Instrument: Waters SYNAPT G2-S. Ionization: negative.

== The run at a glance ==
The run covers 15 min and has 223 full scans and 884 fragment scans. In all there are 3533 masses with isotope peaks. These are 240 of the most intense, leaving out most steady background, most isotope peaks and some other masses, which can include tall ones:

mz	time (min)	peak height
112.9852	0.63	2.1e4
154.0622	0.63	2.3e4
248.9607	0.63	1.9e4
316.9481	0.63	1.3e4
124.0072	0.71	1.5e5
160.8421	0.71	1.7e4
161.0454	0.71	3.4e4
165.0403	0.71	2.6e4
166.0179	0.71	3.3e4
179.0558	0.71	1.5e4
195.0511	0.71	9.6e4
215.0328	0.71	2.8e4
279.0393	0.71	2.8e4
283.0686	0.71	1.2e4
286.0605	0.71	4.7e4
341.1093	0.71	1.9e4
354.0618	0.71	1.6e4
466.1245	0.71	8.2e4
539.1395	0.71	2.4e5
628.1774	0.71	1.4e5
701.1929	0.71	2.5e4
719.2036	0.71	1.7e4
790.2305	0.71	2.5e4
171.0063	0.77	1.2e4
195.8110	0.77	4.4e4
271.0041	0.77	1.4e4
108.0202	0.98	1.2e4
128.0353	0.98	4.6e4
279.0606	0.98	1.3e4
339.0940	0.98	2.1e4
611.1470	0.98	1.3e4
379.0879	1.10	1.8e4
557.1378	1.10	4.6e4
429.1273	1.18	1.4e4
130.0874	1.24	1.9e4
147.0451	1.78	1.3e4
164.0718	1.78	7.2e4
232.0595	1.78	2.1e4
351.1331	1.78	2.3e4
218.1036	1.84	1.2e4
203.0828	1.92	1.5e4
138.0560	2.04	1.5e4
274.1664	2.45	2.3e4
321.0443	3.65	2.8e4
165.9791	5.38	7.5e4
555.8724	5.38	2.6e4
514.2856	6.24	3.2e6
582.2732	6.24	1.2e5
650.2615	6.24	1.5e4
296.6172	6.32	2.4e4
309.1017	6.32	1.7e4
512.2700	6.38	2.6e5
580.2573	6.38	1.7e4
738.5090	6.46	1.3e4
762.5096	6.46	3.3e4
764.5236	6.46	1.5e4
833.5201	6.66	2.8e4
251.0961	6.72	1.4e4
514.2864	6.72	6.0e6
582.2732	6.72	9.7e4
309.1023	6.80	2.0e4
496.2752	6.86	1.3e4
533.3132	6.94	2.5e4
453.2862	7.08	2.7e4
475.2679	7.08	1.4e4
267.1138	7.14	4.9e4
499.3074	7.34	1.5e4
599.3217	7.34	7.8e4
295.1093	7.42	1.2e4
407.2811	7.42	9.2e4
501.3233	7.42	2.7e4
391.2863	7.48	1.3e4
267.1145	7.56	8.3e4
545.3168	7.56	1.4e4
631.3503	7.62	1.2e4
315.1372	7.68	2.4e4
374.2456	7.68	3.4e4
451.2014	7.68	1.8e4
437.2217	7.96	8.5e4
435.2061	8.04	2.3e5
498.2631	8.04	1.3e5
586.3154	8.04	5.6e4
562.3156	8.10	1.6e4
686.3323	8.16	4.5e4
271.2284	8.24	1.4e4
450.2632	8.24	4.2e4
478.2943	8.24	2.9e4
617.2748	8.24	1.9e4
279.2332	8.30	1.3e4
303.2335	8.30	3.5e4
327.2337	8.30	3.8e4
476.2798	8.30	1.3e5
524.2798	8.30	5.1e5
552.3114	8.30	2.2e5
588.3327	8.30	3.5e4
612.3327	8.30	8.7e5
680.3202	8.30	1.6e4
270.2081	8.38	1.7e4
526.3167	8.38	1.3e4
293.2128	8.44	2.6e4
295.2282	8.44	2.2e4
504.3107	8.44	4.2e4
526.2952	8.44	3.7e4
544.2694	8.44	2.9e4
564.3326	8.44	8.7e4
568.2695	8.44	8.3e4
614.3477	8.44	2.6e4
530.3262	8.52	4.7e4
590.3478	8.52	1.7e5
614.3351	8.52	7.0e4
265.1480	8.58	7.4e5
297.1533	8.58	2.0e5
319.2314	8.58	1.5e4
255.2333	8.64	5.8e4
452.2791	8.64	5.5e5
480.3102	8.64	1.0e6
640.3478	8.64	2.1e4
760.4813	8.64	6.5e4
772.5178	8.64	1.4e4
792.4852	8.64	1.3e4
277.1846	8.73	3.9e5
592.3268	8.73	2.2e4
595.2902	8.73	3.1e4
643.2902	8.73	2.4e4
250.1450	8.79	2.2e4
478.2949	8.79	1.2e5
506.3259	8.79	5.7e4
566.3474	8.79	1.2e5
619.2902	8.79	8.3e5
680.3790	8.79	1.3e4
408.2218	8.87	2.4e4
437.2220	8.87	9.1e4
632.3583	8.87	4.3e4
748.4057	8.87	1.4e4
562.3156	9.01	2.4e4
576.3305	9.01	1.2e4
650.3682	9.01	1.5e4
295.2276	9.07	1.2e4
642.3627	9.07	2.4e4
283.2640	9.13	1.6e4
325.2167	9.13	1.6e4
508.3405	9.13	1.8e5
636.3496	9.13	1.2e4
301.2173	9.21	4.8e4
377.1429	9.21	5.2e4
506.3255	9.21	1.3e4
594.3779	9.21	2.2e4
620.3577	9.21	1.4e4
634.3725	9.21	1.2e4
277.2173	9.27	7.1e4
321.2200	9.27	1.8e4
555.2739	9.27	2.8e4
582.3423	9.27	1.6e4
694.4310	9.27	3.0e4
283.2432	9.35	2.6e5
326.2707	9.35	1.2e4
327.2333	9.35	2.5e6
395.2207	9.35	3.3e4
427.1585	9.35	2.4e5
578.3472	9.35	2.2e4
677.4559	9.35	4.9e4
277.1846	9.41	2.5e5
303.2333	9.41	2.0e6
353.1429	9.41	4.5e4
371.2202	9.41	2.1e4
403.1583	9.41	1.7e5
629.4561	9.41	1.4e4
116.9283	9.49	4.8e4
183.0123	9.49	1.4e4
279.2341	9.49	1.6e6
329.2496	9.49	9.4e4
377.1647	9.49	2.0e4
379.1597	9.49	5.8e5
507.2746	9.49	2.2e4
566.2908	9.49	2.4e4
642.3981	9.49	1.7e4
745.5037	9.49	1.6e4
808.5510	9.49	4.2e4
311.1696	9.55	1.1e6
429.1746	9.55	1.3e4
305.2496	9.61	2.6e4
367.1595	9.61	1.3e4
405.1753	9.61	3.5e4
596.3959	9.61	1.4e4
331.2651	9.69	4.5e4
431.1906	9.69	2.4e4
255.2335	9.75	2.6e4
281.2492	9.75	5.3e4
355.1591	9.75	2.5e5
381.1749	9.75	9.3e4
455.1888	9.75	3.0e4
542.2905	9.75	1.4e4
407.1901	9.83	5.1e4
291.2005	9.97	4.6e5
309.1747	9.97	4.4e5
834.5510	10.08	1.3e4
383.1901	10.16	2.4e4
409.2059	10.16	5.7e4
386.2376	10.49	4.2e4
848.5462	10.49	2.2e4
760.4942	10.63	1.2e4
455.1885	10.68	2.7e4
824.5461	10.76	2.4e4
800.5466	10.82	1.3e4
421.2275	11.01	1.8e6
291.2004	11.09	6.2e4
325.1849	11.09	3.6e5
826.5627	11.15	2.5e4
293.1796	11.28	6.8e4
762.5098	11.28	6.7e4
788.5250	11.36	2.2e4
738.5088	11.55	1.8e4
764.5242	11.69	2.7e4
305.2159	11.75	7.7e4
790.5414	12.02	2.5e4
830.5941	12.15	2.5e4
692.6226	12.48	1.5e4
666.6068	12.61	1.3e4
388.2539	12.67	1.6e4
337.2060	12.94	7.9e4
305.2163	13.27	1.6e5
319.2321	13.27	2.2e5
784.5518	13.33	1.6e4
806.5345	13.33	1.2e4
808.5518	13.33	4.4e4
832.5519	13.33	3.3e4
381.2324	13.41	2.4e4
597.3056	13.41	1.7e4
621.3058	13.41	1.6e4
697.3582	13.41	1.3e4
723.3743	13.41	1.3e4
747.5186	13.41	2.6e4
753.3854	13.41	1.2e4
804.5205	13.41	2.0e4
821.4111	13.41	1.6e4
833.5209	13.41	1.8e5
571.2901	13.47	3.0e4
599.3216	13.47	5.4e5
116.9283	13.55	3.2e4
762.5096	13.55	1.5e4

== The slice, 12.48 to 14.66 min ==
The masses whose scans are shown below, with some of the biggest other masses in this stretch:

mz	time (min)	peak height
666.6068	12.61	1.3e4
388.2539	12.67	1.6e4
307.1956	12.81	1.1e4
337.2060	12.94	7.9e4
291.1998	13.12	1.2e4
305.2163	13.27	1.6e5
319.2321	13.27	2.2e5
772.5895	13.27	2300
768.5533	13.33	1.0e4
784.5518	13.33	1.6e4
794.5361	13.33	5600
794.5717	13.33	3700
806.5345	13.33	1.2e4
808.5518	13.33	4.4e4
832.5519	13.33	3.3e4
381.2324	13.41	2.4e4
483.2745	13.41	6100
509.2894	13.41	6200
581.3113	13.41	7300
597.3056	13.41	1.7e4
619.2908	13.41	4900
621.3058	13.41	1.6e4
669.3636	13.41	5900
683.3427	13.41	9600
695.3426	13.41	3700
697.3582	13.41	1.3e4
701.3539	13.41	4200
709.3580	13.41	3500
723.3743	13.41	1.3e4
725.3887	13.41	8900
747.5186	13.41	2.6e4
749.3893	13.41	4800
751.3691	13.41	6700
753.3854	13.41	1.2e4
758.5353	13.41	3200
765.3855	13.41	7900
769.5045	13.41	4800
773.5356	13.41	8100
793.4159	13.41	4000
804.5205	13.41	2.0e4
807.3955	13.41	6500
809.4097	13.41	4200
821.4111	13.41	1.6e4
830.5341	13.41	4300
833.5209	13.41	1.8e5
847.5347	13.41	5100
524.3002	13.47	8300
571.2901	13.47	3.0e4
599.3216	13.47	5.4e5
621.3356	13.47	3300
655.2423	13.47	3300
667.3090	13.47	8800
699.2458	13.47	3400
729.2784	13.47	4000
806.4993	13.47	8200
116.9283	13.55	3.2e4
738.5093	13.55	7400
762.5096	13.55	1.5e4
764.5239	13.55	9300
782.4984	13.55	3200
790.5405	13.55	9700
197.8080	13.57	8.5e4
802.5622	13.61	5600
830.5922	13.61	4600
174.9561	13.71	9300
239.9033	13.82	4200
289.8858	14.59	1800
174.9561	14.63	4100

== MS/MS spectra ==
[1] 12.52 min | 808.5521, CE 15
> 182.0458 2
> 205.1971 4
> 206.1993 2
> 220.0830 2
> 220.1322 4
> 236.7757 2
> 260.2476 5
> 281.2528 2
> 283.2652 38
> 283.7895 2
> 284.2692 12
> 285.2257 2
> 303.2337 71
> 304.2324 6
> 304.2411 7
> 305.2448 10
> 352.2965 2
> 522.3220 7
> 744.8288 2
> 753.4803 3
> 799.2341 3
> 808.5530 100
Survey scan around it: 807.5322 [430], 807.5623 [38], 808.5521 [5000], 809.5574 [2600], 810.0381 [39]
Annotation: C45H79NO9P-; most likely C45H80NO9P as [M-H]-. No structure assigned. Class: Glycerophospholipids.
Chance of each structure for C45H80NO9P [M-H]-:
0.15 CCCCCCC=CCC=CCC=CCC=CCCC(=O)OC(COC(=O)CCCCCCCCCCCCCCCCC)COP(=O)(O)OCC(N)C(C)=O
0.05 CCC=CCC=CCC=CCC=CCCCCCCC(=O)OCC(COP(=O)(O)OCCNC(=O)CCCCC)OC(=O)CCCCCCCCCCCCC
0.05 CCCCCC=CCC=CCC=CCC=CCCCC(=O)OC(COC(=O)CCCCCCCCCCCCCCCCC)COP(=O)(O)OCCNC(C)=O (in silico)
0.03 CCCCCC=CCC=CCC=CCC=CCCCC(=O)OCC(COP(=O)(O)OCCNC(=O)CCCCCCCCCCCCCCCCC)OC(C)=O
0.72 not listed
Peak formulas, by exact mass:
808.5530 C45H79NO9P- precursor
522.3220 C25H49NO8P-
303.2337 C20H31O2-
283.2652 C18H35O2-
205.1971 C15H25-

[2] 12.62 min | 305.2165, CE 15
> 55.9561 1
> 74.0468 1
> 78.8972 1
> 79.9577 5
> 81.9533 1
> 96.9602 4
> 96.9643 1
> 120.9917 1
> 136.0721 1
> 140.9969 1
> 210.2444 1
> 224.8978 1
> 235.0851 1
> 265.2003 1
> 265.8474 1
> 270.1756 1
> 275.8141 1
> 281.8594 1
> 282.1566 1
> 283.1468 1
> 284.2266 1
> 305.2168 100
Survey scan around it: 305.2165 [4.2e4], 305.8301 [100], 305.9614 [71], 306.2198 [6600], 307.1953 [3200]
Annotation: Tentative composition C16H33O3S-.

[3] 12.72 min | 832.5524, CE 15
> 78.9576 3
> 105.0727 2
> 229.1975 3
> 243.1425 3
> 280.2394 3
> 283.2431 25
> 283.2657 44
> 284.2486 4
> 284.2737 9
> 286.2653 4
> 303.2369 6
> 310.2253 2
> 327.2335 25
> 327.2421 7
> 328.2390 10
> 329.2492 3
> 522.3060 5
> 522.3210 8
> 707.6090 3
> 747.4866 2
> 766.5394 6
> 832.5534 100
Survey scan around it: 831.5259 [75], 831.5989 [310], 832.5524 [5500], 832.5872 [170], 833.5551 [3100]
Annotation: Tentative composition C47H79NO9P-.

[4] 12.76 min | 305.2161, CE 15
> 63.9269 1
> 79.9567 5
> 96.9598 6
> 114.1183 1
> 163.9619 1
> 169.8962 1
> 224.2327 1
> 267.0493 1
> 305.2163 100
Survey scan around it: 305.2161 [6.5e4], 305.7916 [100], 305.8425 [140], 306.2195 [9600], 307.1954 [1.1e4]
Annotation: Tentative composition C16H33O3S-.

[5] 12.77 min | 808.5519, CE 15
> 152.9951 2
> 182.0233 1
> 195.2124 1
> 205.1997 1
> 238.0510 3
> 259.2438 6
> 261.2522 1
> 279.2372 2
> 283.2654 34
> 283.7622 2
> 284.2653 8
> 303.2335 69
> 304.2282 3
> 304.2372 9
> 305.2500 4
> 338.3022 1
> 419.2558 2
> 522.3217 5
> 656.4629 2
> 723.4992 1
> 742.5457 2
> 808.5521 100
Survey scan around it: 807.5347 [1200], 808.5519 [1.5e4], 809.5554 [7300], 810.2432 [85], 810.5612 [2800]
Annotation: C45H79NO9P-; most likely C45H80NO9P as [M-H]-. No structure assigned. Class: Glycerophospholipids.
Chance of each structure for C45H80NO9P [M-H]-:
0.15 CCCCCCC=CCC=CCC=CCC=CCCC(=O)OC(COC(=O)CCCCCCCCCCCCCCCCC)COP(=O)(O)OCC(N)C(C)=O
0.05 CCC=CCC=CCC=CCC=CCCCCCCC(=O)OCC(COP(=O)(O)OCCNC(=O)CCCCC)OC(=O)CCCCCCCCCCCCC
0.05 CCCCCC=CCC=CCC=CCC=CCCCC(=O)OC(COC(=O)CCCCCCCCCCCCCCCCC)COP(=O)(O)OCCNC(C)=O (in silico)
0.03 CCCCCC=CCC=CCC=CCC=CCCCC(=O)OCC(COP(=O)(O)OCCNC(=O)CCCCCCCCCCCCCCCCC)OC(C)=O
0.72 not listed
Peak formulas, by exact mass:
808.5521 C45H79NO9P- precursor
522.3217 C25H49NO8P-
304.2282 C19H30NO2-
303.2335 C20H31O2-
283.2654 C18H35O2-
259.2438 C19H31-
238.0510 C14H8NO3-

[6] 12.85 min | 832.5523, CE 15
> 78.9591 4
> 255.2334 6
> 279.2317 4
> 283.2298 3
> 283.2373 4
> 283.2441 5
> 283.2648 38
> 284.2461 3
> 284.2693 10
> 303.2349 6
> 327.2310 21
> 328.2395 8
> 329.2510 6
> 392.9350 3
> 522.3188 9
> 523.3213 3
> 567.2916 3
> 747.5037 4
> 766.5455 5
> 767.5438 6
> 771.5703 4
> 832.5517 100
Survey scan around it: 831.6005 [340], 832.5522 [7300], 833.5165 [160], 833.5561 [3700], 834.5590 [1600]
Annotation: Tentatively CCC=CCC=CCC=CCC=CCC=CCC=CCCC(=O)OC(COC(=O)CCCCCCCCCCCCCCCCC)COP(=O)(O)OCC(N)C(C)=O or a related isomer (C47H80NO9P, [M-H]-). Class: Glycerophospholipids.
Chance of each structure for C47H80NO9P [M-H]-:
0.40 CCC=CCC=CCC=CCC=CCC=CCC=CCCC(=O)OC(COC(=O)CCCCCCCCCCCCCCCCC)COP(=O)(O)OCC(N)C(C)=O
0.12 CCC=CCC=CCC=CCC=CCC=CCC=CCCC(=O)NCCOP(=O)(O)OCC(COC(=O)CCCCCCCCCCCCCCCCC)OC(C)=O
0.48 not listed
Peak formulas, by exact mass:
832.5517 C47H79NO9P- precursor
327.2310 C15H36O5P-
283.2648 C18H35O2-
283.2441 C21H31-
255.2334 C16H31O2-
78.9591 O3P-

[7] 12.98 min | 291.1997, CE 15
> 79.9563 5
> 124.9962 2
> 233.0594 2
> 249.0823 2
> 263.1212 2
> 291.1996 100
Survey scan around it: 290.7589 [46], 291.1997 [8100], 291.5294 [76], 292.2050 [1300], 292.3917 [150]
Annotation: The ion is C15H31O3S-. A better scan would help confirm this.

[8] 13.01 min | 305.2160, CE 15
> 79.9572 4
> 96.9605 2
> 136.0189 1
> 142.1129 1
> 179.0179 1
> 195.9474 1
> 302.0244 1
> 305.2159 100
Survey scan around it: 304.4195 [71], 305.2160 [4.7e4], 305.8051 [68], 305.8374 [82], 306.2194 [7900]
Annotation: Tentative composition C16H33O3S-.

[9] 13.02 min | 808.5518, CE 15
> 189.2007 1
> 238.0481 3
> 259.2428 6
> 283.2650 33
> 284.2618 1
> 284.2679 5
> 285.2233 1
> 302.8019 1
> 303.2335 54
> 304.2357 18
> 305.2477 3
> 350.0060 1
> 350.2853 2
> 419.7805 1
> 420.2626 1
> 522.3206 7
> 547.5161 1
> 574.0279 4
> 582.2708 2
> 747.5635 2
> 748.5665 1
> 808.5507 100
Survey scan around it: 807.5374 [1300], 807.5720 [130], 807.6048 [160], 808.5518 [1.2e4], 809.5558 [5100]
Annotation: C45H79NO9P-; most likely C45H80NO9P as [M-H]-. No structure assigned. Class: Glycerophospholipids.
Chance of each structure for C45H80NO9P [M-H]-:
0.15 CCCCCCC=CCC=CCC=CCC=CCCC(=O)OC(COC(=O)CCCCCCCCCCCCCCCCC)COP(=O)(O)OCC(N)C(C)=O
0.05 CCC=CCC=CCC=CCC=CCCCCCCC(=O)OCC(COP(=O)(O)OCCNC(=O)CCCCC)OC(=O)CCCCCCCCCCCCC
0.05 CCCCCC=CCC=CCC=CCC=CCCCC(=O)OC(COC(=O)CCCCCCCCCCCCCCCCC)COP(=O)(O)OCCNC(C)=O (in silico)
0.03 CCCCCC=CCC=CCC=CCC=CCCCC(=O)OCC(COP(=O)(O)OCCNC(=O)CCCCCCCCCCCCCCCCC)OC(C)=O
0.72 not listed
Peak formulas, by exact mass:
808.5507 C45H79NO9P- precursor
522.3206 C25H49NO8P-
303.2335 C20H31O2-
283.2650 C18H35O2-
259.2428 C19H31-
238.0481 C7H13NO6P-

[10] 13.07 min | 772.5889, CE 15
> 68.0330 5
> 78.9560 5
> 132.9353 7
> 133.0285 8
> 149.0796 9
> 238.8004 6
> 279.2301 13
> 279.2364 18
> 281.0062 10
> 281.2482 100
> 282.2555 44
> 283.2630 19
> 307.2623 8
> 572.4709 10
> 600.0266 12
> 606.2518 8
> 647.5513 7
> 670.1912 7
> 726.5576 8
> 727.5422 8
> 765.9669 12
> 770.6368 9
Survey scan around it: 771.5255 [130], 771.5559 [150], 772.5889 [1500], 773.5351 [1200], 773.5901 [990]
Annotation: Tentative composition C43H83NO8P-. This spectrum alone may not be enough to confirm it.

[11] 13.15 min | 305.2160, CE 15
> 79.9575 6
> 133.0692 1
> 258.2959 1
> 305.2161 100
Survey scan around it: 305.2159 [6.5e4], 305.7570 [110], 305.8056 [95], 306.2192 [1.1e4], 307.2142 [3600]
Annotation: Tentatively 1-Hexadecanesulfonic acid, CCCCCCCCCCCCCCCCS(=O)(=O)O or a related isomer (C16H34O3S, [M-H]-). Class: Organic sulfonic acids and derivatives.
Peak formulas, by exact mass:
305.2161 C16H33O3S- precursor
133.0692 C6H13OS-

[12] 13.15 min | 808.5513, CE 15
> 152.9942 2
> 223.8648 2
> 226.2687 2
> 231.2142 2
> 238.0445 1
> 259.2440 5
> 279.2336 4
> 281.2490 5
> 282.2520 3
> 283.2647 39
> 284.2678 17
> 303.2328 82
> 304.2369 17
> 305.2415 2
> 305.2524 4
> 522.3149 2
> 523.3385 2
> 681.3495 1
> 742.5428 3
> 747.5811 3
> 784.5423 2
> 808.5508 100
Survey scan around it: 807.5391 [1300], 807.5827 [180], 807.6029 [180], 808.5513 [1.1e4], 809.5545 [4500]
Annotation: C45H79NO9P-; most likely C45H80NO9P as [M-H]-. No structure assigned. Class: Glycerophospholipids.
Chance of each structure for C45H80NO9P [M-H]-:
0.15 CCCCCCC=CCC=CCC=CCC=CCCC(=O)OC(COC(=O)CCCCCCCCCCCCCCCCC)COP(=O)(O)OCC(N)C(C)=O
0.05 CCC=CCC=CCC=CCC=CCCCCCCC(=O)OCC(COP(=O)(O)OCCNC(=O)CCCCC)OC(=O)CCCCCCCCCCCCC
0.05 CCCCCC=CCC=CCC=CCC=CCCCC(=O)OC(COC(=O)CCCCCCCCCCCCCCCCC)COP(=O)(O)OCCNC(C)=O (in silico)
0.03 CCCCCC=CCC=CCC=CCC=CCCCC(=O)OCC(COP(=O)(O)OCCNC(=O)CCCCCCCCCCCCCCCCC)OC(C)=O
0.72 not listed
Peak formulas, by exact mass:
808.5508 C45H79NO9P- precursor
303.2328 C20H31O2-
283.2647 C18H35O2-
281.2490 C18H33O2-
279.2336 C18H31O2-
259.2440 C19H31-

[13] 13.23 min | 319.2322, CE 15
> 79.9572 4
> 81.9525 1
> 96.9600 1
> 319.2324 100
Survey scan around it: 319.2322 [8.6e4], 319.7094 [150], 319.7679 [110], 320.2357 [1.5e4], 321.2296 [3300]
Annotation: Tentative composition C17H35O3S-.
Chance of each structure for C17H36O3S [M-H]-:
0.42 heptadecane-1-sulfonic acid, CCCCCCCCCCCCCCCCCS(=O)(=O)O
0.58 not listed

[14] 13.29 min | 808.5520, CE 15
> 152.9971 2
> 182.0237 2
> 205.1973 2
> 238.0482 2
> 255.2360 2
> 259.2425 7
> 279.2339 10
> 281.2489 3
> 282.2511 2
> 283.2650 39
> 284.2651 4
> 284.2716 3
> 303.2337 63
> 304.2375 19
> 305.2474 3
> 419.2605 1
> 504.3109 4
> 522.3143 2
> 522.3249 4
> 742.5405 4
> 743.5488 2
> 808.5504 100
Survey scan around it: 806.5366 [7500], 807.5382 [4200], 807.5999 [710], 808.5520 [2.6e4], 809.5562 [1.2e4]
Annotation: C45H79NO9P-; most likely C45H80NO9P as [M-H]-. No structure assigned.
Chance of each structure for C45H80NO9P [M-H]-:
0.18 CCCCCCC=CCC=CCC=CCC=CCCC(=O)OC(COC(=O)CCCCCCCCCCCCCCCCC)COP(=O)(O)OCC(N)C(C)=O
0.06 CCCCCC=CCC=CCC=CCC=CCCCC(=O)OC(COC(=O)CCCCCCCCCCCCCCCCC)COP(=O)(O)OCCNC(C)=O (in silico)
0.76 not listed
Peak formulas, by exact mass:
808.5504 C45H79NO9P- precursor
742.5405 C41H77NO8P-
504.3109 C25H47NO7P-
303.2337 C20H31O2-
283.2650 C18H35O2-
281.2489 C18H33O2-
279.2339 C18H31O2-
259.2425 C19H31-

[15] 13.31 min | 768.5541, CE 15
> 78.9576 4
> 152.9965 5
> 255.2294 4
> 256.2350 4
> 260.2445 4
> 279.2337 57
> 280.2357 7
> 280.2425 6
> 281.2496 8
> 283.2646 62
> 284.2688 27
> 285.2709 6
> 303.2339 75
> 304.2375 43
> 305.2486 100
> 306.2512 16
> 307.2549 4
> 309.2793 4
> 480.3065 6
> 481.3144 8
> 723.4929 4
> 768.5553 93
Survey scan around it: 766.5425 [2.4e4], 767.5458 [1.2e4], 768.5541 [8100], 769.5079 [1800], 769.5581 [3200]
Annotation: Lipid: PE 18:0_20:3 (C43H80NO8P, [M-H]-).
Peak formulas, by exact mass:
768.5553 C43H79NO8P- precursor
309.2793 C20H37O2-
305.2486 C20H33O2-
303.2339 C20H31O2-
283.2646 C18H35O2-
281.2496 C18H33O2-
279.2337 C18H31O2-
152.9965 C3H6O5P-

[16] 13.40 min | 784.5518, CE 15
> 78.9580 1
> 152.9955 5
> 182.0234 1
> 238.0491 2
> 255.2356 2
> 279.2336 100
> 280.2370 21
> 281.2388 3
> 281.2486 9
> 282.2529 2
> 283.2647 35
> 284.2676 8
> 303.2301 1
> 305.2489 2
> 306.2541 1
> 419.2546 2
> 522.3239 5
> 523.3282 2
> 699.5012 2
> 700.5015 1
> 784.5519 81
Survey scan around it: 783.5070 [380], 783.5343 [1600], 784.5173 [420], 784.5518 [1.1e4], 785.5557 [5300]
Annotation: Tentative composition C43H79NO9P-.
Peak formulas, by exact mass:
784.5519 C43H79NO9P- precursor
283.2647 C18H35O2-
281.2486 C18H33O2-
279.2336 C18H31O2-
152.9955 C3H6O5P-

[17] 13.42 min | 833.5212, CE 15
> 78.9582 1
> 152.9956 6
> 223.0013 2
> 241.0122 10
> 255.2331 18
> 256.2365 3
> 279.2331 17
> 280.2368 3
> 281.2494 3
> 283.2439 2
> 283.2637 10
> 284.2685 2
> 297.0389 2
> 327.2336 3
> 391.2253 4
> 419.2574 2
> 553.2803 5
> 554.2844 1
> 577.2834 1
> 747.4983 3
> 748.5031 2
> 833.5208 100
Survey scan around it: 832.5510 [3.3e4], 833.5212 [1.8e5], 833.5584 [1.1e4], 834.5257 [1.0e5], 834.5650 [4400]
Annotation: Lipid: PI 16:0_18:2 (C43H79O13P, [M-H]-).
Peak formulas, by exact mass:
833.5208 C43H78O13P- precursor
553.2803 C25H46O11P-
419.2574 C21H40O6P-
391.2253 C19H36O6P-
327.2336 C22H31O2-
297.0389 C9H14O9P-
283.2637 C18H35O2-
283.2439 C21H31-
281.2494 C18H33O2-
279.2331 C18H31O2-
255.2331 C16H31O2-
241.0122 C6H10O8P-
223.0013 C6H8O7P-
152.9956 C3H6O5P-
78.9582 O3P-

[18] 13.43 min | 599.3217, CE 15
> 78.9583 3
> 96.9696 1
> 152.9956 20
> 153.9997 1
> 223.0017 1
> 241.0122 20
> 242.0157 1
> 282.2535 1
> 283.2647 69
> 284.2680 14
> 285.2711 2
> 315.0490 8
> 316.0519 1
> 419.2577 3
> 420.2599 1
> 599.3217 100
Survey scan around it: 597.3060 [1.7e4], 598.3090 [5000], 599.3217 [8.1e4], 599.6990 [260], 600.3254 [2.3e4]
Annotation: Lipid: LPI 18:0 (C27H53O12P, [M-H]-).
Peak formulas, by exact mass:
599.3217 C27H52O12P- precursor
419.2577 C21H40O6P-
315.0490 C9H16O10P-
283.2647 C18H35O2-
241.0122 C6H10O8P-
152.9956 C3H6O5P-
78.9583 O3P-

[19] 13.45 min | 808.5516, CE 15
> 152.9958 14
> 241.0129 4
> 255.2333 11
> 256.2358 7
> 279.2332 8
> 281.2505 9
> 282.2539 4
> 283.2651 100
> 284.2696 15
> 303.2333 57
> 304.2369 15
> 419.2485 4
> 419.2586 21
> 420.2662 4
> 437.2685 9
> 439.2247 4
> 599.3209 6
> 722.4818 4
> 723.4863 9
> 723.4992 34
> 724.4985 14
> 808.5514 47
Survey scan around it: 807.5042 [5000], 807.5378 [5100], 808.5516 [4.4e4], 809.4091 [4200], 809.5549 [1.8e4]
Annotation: C45H79NO9P-; most likely C45H80NO9P as [M-H]-. No structure assigned.
Chance of each structure for C45H80NO9P [M-H]-:
0.18 CCCCCCC=CCC=CCC=CCC=CCCC(=O)OC(COC(=O)CCCCCCCCCCCCCCCCC)COP(=O)(O)OCC(N)C(C)=O
0.06 CCCCCC=CCC=CCC=CCC=CCCCC(=O)OC(COC(=O)CCCCCCCCCCCCCCCCC)COP(=O)(O)OCCNC(C)=O (in silico)
0.76 not listed
Peak formulas, by exact mass:
808.5514 C45H79NO9P- precursor
723.4992 C41H72O8P-
437.2685 C21H42O7P-
419.2586 C28H35O3-
303.2333 C20H31O2-
283.2651 C18H35O2-
279.2332 C18H31O2-
255.2333 C16H31O2-
241.0129 C6H10O8P-
152.9958 C3H6O5P-

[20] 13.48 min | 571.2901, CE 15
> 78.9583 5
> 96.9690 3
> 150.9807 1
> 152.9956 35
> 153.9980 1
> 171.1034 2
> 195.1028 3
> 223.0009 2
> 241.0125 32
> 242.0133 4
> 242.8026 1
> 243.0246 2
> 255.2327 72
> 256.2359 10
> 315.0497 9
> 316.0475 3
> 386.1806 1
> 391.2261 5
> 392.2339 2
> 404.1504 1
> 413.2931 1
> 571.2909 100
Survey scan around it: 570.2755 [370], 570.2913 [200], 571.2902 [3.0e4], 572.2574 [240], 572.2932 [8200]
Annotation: Fragments are those of a lysophosphatidylinositol. Mass fits LPI 16:0, C25H49O12P, as [M-H]-. The spectrum gives chain length, not branching or attachment site.
Peak formulas, by exact mass:
571.2909 C25H48O12P- precursor
391.2261 C19H36O6P-
315.0497 C9H16O10P-
255.2327 C16H31O2-
241.0125 C6H10O8P-
152.9956 C3H6O5P-
96.9690 H2O4P-
78.9583 O3P-

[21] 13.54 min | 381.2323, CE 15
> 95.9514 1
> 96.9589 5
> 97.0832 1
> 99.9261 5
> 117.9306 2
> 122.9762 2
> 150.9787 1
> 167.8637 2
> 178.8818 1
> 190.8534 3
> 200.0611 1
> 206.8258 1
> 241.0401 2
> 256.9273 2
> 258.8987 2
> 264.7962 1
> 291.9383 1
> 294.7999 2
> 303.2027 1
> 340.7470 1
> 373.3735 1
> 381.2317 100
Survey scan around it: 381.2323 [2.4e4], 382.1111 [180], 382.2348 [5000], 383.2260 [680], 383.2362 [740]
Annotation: Tentative composition C18H37O6S-.

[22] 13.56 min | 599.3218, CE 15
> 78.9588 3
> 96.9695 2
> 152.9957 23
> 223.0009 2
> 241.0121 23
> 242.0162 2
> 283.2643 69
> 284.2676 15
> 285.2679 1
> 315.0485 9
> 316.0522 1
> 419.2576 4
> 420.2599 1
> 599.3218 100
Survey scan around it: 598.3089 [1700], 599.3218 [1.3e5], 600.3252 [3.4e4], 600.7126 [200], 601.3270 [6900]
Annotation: LPI 18:0, C27H53O12P, [M-H]-; lysophosphatidylinositol by its class-specific fragments. The spectrum gives chain length, not branching or attachment site.
Peak formulas, by exact mass:
599.3218 C27H52O12P- precursor
419.2576 C21H40O6P-
315.0485 C9H16O10P-
283.2643 C18H35O2-
241.0121 C6H10O8P-
152.9957 C3H6O5P-
78.9588 O3P-

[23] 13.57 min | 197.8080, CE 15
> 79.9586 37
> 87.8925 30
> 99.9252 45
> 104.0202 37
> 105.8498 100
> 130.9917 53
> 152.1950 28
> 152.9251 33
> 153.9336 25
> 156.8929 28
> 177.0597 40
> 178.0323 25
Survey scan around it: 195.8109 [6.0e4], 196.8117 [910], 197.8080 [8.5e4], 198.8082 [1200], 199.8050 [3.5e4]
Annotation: Reads as inorganic or metal-containing ion. A better scan would help confirm this.

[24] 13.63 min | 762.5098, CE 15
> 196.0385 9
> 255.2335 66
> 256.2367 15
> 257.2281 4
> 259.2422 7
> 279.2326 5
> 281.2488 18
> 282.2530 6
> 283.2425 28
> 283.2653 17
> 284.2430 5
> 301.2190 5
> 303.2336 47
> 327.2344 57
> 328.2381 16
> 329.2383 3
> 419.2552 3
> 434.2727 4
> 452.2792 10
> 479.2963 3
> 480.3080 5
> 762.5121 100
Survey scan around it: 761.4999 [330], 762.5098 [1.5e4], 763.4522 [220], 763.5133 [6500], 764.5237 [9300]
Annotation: Fragments are those of a phosphatidylethanolamine. Mass fits PE 16:0_22:6, C43H74NO8P, as [M-H]-.
Peak formulas, by exact mass:
762.5121 C43H73NO8P- precursor
452.2792 C21H43NO7P-
303.2336 C20H31O2-
283.2653 C18H35O2-
283.2425 C21H31-
281.2488 C18H33O2-
279.2326 C18H31O2-
257.2281 C19H29-
255.2335 C16H31O2-
196.0385 C5H11NO5P-

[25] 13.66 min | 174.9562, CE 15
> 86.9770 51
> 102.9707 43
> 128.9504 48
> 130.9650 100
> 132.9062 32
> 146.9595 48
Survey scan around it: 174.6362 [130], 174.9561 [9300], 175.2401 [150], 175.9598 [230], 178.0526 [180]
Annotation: Reads as inorganic or metal-containing ion.

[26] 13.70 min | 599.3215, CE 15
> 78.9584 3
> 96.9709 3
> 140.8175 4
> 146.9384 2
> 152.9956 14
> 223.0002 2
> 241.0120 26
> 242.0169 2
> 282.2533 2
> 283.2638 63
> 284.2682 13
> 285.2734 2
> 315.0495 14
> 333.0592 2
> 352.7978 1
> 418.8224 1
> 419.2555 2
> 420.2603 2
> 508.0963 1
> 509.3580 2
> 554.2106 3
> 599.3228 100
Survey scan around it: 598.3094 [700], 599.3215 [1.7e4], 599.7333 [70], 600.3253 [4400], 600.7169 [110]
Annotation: Fragments are those of a lysophosphatidylinositol. Mass fits LPI 18:0, C27H53O12P, as [M-H]-. The spectrum gives chain length, not branching or attachment site.
Peak formulas, by exact mass:
599.3228 C27H52O12P- precursor
315.0495 C9H16O10P-
283.2638 C18H35O2-
241.0120 C6H10O8P-
152.9956 C3H6O5P-
78.9584 O3P-

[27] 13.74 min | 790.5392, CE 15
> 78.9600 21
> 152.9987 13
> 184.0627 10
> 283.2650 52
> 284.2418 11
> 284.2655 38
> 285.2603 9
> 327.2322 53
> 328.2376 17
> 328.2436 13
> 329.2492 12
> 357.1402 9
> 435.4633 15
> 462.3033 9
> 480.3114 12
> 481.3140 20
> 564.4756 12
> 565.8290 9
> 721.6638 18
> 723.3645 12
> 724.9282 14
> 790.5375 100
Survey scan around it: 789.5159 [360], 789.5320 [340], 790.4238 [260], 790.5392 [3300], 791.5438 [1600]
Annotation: Lipid: PE 18:0_22:6 (C45H78NO8P, [M-H]-).
Peak formulas, by exact mass:
790.5375 C45H77NO8P- precursor
564.4756 C31H67NO5P-
329.2492 C22H33O2-
283.2650 C18H35O2-
78.9600 O3P-

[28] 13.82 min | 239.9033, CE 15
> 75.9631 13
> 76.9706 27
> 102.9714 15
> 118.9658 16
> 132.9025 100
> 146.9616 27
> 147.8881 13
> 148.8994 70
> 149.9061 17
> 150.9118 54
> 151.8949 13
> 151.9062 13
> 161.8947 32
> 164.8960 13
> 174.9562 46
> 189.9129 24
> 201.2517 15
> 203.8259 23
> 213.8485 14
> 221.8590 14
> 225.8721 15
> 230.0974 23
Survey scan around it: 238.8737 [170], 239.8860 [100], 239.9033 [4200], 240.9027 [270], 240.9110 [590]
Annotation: Tentative composition C6HCl3NO3-. Much of the strong signal is not assigned to this ion.

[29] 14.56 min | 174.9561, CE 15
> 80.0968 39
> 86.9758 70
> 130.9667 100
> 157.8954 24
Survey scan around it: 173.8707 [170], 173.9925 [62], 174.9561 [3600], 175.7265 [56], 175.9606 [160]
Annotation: Reads as inorganic or metal-containing ion. A better scan would help confirm this.

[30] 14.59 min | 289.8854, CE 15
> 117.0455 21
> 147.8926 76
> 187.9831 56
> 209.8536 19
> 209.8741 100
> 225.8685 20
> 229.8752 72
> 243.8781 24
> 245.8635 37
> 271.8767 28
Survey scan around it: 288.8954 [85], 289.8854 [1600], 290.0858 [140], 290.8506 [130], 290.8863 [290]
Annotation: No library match. No formula scored well. Precursor loses CH2O2 + H2O to 225.8685.

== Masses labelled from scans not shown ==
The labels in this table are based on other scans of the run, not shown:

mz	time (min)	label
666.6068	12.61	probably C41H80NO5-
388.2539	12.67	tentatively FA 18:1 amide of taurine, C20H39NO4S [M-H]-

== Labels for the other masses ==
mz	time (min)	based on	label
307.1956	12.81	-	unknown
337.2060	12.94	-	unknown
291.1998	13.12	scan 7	probably C15H31O3S-
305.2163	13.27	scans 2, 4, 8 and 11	tentatively 1-Hexadecanesulfonic acid or an isomer, C16H34O3S [M-H]-, usually a lab contaminant
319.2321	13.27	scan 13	tentatively C17H35O3S-
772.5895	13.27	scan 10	tentatively C43H83NO8P-
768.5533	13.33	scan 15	PE 18:0_20:3, C43H80NO8P [M-H]-
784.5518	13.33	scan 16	tentatively C43H79NO9P-
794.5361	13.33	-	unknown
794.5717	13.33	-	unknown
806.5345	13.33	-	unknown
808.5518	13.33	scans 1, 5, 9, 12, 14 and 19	probably C45H80NO9P [M-H]-
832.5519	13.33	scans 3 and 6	tentatively CCC=CCC=CCC=CCC=CCC=CCC=CCCC(=O)OC(COC(=O)CCCCCCCCCCCCCCCCC)COP(=O)(O)OCC(N)C(C)=O or an isomer, C47H80NO9P [M-H]-
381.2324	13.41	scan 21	tentatively C18H37O6S-
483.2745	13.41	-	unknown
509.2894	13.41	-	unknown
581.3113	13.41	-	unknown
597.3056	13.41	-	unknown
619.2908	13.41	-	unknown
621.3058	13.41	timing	probably [M+Na-2H]- of the molecule that gives 599.3216 (LPI 18:0)
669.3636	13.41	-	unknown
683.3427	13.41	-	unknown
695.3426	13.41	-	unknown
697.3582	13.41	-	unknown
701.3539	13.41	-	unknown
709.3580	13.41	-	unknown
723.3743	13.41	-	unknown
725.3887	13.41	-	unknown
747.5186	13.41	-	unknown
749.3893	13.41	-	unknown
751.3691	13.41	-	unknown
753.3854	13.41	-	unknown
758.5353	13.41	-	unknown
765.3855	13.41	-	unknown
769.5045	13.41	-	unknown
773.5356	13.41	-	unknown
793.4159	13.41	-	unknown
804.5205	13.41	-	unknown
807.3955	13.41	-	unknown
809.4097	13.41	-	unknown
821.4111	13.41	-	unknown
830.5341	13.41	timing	probably [M+Na-2H]- of the molecule that gives 808.5518 (C45H80NO9P)
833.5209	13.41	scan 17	PI 16:0_18:2, C43H79O13P [M-H]-
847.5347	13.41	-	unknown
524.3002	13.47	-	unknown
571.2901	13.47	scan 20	LPI 16:0, C25H49O12P [M-H]-
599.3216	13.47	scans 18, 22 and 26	LPI 18:0, C27H53O12P [M-H]-
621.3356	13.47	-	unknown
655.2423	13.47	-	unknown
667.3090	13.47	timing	probably [M-H+HCOONa]- of the molecule that gives 599.3216 (LPI 18:0)
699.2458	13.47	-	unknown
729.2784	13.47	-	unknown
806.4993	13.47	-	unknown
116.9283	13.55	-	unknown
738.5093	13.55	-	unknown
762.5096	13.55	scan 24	PE 16:0_22:6, C43H74NO8P [M-H]-
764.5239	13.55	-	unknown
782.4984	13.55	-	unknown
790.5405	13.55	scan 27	PE 18:0_22:6, C45H78NO8P [M-H]-
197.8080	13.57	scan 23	probably an inorganic or metal-containing ion
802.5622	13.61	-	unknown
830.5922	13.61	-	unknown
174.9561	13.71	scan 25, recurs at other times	probably an inorganic or metal-containing ion (perhaps background, or a peak's tail)
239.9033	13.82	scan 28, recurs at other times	tentatively C6HCl3NO3- (the spectrum may be mixed) (perhaps background, or a peak's tail)
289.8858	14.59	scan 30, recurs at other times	unknown (perhaps background, or a peak's tail)
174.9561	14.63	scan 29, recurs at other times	probably an inorganic or metal-containing ion (perhaps background, or a peak's tail)

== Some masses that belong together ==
- At 13.33 min, 2 masses probably come from one molecule, C45H80NO9P: 808.5518 [M-H]- and 830.5341 [M+Na-2H]-.
- At 13.47 min, 3 masses probably come from one molecule, LPI 18:0 (C27H53O12P): 599.3216 [M-H]-, 621.3058 [M+Na-2H]- and 667.3090 [M-H+HCOONa]-.